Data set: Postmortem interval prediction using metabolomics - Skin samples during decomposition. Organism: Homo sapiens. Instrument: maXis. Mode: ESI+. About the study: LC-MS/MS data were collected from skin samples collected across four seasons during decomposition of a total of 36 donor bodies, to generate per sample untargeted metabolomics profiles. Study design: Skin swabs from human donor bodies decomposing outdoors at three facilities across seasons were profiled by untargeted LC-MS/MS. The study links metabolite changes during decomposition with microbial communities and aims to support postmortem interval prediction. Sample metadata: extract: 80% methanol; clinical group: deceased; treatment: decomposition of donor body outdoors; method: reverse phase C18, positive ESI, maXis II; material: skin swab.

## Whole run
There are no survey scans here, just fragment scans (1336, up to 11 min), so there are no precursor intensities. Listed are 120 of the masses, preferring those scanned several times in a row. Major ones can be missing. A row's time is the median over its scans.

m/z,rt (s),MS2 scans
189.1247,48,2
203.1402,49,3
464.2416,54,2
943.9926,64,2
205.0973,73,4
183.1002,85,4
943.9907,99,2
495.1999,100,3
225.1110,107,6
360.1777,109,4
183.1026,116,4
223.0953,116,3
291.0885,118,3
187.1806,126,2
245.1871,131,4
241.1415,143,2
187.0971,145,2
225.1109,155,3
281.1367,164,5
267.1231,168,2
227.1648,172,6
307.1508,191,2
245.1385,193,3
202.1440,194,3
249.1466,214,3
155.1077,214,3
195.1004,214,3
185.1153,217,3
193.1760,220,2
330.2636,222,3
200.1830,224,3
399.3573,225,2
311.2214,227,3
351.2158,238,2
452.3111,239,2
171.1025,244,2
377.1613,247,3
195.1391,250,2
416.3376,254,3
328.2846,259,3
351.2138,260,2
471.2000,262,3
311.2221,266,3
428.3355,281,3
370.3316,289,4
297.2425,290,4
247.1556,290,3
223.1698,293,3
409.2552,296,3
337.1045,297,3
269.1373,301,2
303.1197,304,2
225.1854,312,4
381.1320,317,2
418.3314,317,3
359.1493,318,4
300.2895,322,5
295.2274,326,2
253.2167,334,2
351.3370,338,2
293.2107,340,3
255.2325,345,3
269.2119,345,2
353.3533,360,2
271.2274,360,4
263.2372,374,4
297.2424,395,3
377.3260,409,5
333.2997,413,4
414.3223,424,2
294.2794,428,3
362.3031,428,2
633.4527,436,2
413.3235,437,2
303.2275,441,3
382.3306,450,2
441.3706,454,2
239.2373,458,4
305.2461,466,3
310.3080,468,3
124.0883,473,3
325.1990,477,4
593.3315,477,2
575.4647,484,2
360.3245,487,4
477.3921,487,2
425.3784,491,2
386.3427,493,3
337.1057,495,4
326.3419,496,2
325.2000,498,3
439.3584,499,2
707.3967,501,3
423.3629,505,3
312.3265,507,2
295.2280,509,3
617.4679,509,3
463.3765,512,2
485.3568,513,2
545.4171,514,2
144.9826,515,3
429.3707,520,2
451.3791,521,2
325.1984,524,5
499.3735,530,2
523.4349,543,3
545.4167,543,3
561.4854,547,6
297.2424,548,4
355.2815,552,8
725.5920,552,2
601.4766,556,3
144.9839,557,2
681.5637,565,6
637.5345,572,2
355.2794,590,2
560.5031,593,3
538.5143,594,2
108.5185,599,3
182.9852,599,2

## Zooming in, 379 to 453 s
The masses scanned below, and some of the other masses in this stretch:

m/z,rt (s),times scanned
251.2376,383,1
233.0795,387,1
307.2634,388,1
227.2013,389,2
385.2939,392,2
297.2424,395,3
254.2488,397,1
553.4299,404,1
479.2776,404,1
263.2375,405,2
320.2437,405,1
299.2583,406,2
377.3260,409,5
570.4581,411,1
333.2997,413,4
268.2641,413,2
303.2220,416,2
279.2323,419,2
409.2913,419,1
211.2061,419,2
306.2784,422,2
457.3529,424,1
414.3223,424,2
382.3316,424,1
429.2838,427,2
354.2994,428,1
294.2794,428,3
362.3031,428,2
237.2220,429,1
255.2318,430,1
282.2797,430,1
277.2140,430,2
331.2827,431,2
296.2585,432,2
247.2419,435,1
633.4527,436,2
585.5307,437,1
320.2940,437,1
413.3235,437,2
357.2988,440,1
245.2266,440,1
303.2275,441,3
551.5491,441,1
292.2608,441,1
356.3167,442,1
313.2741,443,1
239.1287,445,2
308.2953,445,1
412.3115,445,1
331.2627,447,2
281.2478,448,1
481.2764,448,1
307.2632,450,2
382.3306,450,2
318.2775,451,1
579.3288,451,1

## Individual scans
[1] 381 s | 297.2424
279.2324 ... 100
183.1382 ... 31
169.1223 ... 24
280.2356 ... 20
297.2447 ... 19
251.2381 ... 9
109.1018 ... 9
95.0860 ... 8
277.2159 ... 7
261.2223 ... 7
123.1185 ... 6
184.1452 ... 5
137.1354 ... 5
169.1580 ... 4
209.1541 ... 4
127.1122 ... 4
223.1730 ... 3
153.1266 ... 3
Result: Ion C18H33O3+, likely [M+H]+ of C18H32O3; structure open. (p = 0.81).
Peak assignments:
  95.0860 C7H11+
  109.1018 C8H13+
  123.1185 C9H15+
  169.1223 C10H17O2+
  169.1580 C11H21O+
  183.1382 C11H19O2+
  209.1541 C13H21O2+
  251.2381 C17H31O+
  261.2223 C18H29O+
  279.2324 C18H31O2+
  297.2447 C18H33O3+ precursor

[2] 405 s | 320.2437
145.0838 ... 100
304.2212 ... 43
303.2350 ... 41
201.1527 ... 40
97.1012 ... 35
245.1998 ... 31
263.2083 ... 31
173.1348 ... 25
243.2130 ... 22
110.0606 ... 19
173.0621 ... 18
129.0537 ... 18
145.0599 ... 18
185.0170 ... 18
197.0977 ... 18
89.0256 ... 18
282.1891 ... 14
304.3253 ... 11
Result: Ion formula C16H34NO5+; adduct and structure open. A better scan would help confirm this.

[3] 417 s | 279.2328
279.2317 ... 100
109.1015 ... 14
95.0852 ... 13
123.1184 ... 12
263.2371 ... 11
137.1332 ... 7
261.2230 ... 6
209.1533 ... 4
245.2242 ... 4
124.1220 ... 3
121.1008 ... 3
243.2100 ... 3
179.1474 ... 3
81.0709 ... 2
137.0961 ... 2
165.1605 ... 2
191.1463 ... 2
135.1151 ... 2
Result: Ion formula C18H31O2+; adduct and structure open. (p = 1.00).
Peak assignments:
  81.0709 C6H9+
  95.0852 C7H11+
  109.1015 C8H13+
  121.1008 C9H13+
  123.1184 C9H15+
  137.0961 C9H13O+
  137.1332 C10H17+
  209.1533 C13H21O2+
  243.2100 C18H27+
  261.2230 C18H29O+
  279.2317 C18H31O2+ precursor

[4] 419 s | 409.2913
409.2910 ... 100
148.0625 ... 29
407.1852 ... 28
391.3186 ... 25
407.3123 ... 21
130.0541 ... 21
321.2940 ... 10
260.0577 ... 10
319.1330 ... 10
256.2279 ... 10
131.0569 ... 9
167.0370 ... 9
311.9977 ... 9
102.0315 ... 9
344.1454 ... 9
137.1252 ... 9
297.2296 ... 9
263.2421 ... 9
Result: Ion formula C22H42NaO5+; adduct and structure open. Another ion of the same compound would help confirm this.

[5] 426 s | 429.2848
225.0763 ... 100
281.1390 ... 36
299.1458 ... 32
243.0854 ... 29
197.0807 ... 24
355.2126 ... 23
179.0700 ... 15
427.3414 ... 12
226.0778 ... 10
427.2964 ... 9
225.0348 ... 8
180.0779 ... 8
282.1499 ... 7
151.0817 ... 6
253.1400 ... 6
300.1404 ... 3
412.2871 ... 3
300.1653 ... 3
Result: Ion C23H41O7+, likely [M+H]+ of C23H40O7; structure open. (p = 0.93).
Peak assignments:
  179.0700 C10H11O3+
  197.0807 C10H13O4+
  225.0763 C11H13O5+
  243.0854 C11H15O6+
  299.1458 C15H23O6+
  355.2126 C19H31O6+

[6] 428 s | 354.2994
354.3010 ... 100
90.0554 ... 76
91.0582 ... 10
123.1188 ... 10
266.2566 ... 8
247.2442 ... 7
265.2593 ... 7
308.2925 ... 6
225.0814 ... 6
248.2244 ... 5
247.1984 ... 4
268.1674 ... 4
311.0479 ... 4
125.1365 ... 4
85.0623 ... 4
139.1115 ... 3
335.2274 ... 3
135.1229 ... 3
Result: Ion formula C21H40NO3+; adduct and structure open. (p = 0.96). Class: Carboxylic acids and derivatives.
Peak assignments:
  90.0554 C3H8NO2+
  139.1115 C9H15O+
  247.2442 C18H31+
  248.2244 C13H30NO3+
  308.2925 C20H38NO+
  354.3010 C21H40NO3+ precursor

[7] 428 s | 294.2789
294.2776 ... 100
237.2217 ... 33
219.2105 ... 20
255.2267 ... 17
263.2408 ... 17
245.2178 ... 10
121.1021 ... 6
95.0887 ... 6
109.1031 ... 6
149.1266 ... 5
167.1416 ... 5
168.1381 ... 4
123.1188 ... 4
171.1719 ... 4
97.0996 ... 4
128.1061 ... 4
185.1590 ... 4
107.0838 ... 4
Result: Small ions: 121.1021 C9H13+, 97.0996 C7H13+. Formula: undetermined. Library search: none.

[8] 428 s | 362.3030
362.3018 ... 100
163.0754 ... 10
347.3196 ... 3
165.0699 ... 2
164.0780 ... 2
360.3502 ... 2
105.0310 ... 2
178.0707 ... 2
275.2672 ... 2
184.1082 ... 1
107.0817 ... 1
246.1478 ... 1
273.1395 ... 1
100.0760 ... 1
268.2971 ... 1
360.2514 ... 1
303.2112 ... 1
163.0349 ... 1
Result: Ion formula probably C23H40NO2+.

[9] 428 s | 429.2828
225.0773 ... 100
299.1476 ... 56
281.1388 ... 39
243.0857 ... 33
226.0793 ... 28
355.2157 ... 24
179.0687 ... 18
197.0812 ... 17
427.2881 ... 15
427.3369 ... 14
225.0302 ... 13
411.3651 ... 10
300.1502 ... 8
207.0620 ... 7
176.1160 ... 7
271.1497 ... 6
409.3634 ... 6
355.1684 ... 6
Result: Ion C23H41O7+, likely [M+H]+ of C23H40O7; structure open. (p = 0.91).
Peak assignments:
  179.0687 C10H11O3+
  197.0812 C10H13O4+
  225.0773 C11H13O5+
  243.0857 C11H15O6+
  299.1476 C15H23O6+
  355.2157 C19H31O6+

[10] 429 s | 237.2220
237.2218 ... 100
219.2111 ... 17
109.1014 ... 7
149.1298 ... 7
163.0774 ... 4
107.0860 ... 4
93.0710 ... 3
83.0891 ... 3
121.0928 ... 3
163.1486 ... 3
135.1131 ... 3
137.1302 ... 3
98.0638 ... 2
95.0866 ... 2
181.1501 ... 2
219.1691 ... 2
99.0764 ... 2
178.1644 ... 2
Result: Ion formula C16H29O+; adduct and structure open. (p = 0.99).
Structure candidates for C16H28O [M+H]+, most likely first:
  Isobornyl cyclohexanol, CC1C2CC(CC2C2CCCC(O)C2)C1(C)C (6%)
  something else (94%)
Peak assignments:
  93.0710 C7H9+
  95.0866 C7H11+
  107.0860 C8H11+
  109.1014 C8H13+
  163.1486 C12H19+
  219.2111 C16H27+
  237.2218 C16H29O+ precursor

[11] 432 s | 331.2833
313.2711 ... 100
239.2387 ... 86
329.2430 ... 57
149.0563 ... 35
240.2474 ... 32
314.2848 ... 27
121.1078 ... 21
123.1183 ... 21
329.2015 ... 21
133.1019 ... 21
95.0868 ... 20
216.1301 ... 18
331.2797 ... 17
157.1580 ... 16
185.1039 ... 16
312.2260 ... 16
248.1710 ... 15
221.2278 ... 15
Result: Tentatively the lipid MG 16:0 (C19H38O4, [M+H]+).

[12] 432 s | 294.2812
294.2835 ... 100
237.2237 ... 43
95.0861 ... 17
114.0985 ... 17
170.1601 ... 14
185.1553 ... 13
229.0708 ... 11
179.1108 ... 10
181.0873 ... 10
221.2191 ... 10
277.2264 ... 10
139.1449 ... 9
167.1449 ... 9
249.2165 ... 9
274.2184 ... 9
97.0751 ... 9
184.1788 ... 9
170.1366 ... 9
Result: Small ions: 167.1449 C11H19O+, 95.0861 C7H11+. Formula: undetermined. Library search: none.

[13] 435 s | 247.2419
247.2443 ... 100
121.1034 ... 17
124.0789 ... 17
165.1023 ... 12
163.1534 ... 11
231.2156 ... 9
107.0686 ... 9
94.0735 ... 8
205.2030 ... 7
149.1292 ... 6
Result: Ion formula probably C18H31+. May be an in-source fragment.

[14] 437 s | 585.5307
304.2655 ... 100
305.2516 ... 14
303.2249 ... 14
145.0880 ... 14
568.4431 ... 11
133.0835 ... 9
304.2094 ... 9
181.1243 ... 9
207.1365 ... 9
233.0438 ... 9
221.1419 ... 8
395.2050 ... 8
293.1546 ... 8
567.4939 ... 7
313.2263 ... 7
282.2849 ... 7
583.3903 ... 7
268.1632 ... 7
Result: Ion formula C36H70N2NaO2+; adduct and structure open. Another ion of the same compound would help confirm this. (p = 0.98).
Peak assignments:
  181.1243 C11H17O2+
  304.2655 C20H34NO+

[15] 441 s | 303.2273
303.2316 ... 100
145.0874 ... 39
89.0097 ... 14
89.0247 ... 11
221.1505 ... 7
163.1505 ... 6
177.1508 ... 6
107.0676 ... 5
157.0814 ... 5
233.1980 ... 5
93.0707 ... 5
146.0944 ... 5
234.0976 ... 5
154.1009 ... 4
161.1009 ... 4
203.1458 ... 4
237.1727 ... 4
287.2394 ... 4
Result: Ion formula C18H32NaO2+; adduct and structure open. Another ion of the same compound would help confirm this.

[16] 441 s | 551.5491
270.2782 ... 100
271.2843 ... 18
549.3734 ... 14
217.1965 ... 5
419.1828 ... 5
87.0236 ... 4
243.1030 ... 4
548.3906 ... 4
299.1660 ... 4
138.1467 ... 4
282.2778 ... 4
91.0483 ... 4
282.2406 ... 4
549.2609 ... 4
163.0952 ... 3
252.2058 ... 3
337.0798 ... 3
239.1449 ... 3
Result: Ranked ion formulas (unconfirmed): C35H71N2O2+ 0.22. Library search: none.

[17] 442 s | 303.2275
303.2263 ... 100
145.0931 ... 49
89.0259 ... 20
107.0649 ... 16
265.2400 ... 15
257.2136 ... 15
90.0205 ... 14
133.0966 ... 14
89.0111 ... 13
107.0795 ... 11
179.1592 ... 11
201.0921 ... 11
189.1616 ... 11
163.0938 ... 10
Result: Ion formula C18H32NaO2+; adduct and structure open. Another ion of the same compound would help confirm this. Much of the strong signal is not assigned to this ion.

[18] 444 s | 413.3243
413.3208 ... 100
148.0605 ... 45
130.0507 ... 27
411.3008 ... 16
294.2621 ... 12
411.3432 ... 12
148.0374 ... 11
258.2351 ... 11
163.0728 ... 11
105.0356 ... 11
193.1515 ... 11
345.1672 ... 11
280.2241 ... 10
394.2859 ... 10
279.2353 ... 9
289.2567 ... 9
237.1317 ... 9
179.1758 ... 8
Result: Ion formula probably C22H46NaO5+. Another ion of the same compound would help confirm this.

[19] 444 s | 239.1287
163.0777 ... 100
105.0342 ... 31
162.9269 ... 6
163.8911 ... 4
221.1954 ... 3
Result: Ion formula C13H19O4+; adduct and structure open. A better scan would help confirm this. Much of the strong signal is not assigned to this ion.

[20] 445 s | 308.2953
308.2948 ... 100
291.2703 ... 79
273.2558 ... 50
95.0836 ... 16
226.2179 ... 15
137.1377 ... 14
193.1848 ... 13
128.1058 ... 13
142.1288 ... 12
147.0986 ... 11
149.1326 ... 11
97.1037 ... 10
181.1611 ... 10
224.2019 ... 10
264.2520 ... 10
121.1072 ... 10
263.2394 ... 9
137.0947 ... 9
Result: Tentatively the lipid FA 20:2 amide (C20H37NO, [M+H]+). (p = 0.63).
Peak assignments:
  128.1058 C7H14NO+
  137.0947 C9H13O+
  149.1326 C11H17+
  224.2019 C14H26NO+
  226.2179 C14H28NO+
  263.2394 C18H31O+
  273.2558 C20H33+
  291.2703 C20H35O+
  308.2948 C20H38NO+ precursor

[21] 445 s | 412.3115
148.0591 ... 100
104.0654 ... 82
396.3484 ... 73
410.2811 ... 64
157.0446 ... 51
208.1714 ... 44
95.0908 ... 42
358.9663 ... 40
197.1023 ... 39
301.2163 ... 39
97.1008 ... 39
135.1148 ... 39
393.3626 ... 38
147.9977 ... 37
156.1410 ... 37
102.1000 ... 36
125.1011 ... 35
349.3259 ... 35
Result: Small ions: 97.1008 C7H13+. Formula: undetermined. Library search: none.

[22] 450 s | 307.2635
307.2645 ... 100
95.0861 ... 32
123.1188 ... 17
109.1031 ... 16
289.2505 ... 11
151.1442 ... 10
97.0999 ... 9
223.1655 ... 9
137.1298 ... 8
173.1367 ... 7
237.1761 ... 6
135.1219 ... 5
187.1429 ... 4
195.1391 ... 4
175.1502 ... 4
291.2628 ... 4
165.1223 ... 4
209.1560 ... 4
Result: Ion formula C20H35O2+; adduct and structure open.

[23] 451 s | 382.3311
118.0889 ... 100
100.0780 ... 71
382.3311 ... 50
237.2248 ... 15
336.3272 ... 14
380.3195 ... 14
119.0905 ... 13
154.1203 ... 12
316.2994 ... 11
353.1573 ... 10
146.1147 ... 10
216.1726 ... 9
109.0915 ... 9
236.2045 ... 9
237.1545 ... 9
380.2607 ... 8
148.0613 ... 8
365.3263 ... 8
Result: Ion formula probably C23H44NO3+. Much of the strong signal is not assigned to this ion.

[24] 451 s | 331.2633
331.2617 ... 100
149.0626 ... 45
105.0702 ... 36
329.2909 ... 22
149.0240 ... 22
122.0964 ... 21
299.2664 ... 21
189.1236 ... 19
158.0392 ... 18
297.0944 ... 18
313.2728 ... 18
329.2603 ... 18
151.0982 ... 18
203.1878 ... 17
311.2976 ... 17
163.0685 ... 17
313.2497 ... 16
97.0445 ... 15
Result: Ion formula probably C22H35O2+. A better scan would help confirm this. Much of the strong signal is not assigned to this ion.

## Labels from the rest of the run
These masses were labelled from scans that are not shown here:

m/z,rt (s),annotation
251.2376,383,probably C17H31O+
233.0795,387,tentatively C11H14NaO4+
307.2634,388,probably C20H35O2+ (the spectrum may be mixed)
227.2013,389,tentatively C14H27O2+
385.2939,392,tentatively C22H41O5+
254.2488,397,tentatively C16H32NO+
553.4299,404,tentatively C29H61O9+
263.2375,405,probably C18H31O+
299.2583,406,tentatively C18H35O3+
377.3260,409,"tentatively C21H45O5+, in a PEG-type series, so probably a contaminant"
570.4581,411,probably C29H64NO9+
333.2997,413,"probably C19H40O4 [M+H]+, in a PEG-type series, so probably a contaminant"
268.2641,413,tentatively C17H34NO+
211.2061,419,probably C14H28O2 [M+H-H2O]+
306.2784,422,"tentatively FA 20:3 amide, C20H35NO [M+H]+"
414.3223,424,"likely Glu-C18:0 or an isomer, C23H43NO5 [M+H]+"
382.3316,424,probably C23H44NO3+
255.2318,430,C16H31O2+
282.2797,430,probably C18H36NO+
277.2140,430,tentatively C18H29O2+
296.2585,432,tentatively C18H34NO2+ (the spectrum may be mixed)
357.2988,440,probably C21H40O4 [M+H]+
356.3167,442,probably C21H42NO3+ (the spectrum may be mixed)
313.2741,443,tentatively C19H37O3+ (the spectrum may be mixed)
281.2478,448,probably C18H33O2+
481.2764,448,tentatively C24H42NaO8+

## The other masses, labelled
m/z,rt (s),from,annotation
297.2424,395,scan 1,probably C18H32O3 [M+H]+
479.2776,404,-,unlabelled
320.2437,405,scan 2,probably C16H34NO5+
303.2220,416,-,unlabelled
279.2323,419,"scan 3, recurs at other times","C18H31O2+ (perhaps background, or a peak's tail)"
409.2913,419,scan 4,probably C22H42NaO5+
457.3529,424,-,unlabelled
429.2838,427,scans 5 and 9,probably C23H40O7 [M+H]+
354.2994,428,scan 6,C21H40NO3+
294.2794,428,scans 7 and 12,unlabelled
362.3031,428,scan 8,tentatively C23H40NO2+
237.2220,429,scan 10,C16H29O+
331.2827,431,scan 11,"tentatively MG 16:0, C19H38O4 [M+H]+"
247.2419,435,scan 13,tentatively C18H31+
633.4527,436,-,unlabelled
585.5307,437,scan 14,probably C36H70N2NaO2+
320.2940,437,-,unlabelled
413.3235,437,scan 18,tentatively C22H46NaO5+
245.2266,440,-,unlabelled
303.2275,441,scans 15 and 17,probably C18H32NaO2+
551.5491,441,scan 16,unlabelled
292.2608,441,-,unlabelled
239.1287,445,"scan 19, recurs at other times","probably C13H19O4+ (the spectrum may be mixed) (perhaps background, or a peak's tail)"
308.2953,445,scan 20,"tentatively FA 20:2 amide, C20H37NO [M+H]+"
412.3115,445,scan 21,unlabelled
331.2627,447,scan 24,tentatively C22H35O2+ (the spectrum may be mixed)
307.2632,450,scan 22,probably C20H35O2+
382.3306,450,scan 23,tentatively C23H44NO3+ (the spectrum may be mixed)
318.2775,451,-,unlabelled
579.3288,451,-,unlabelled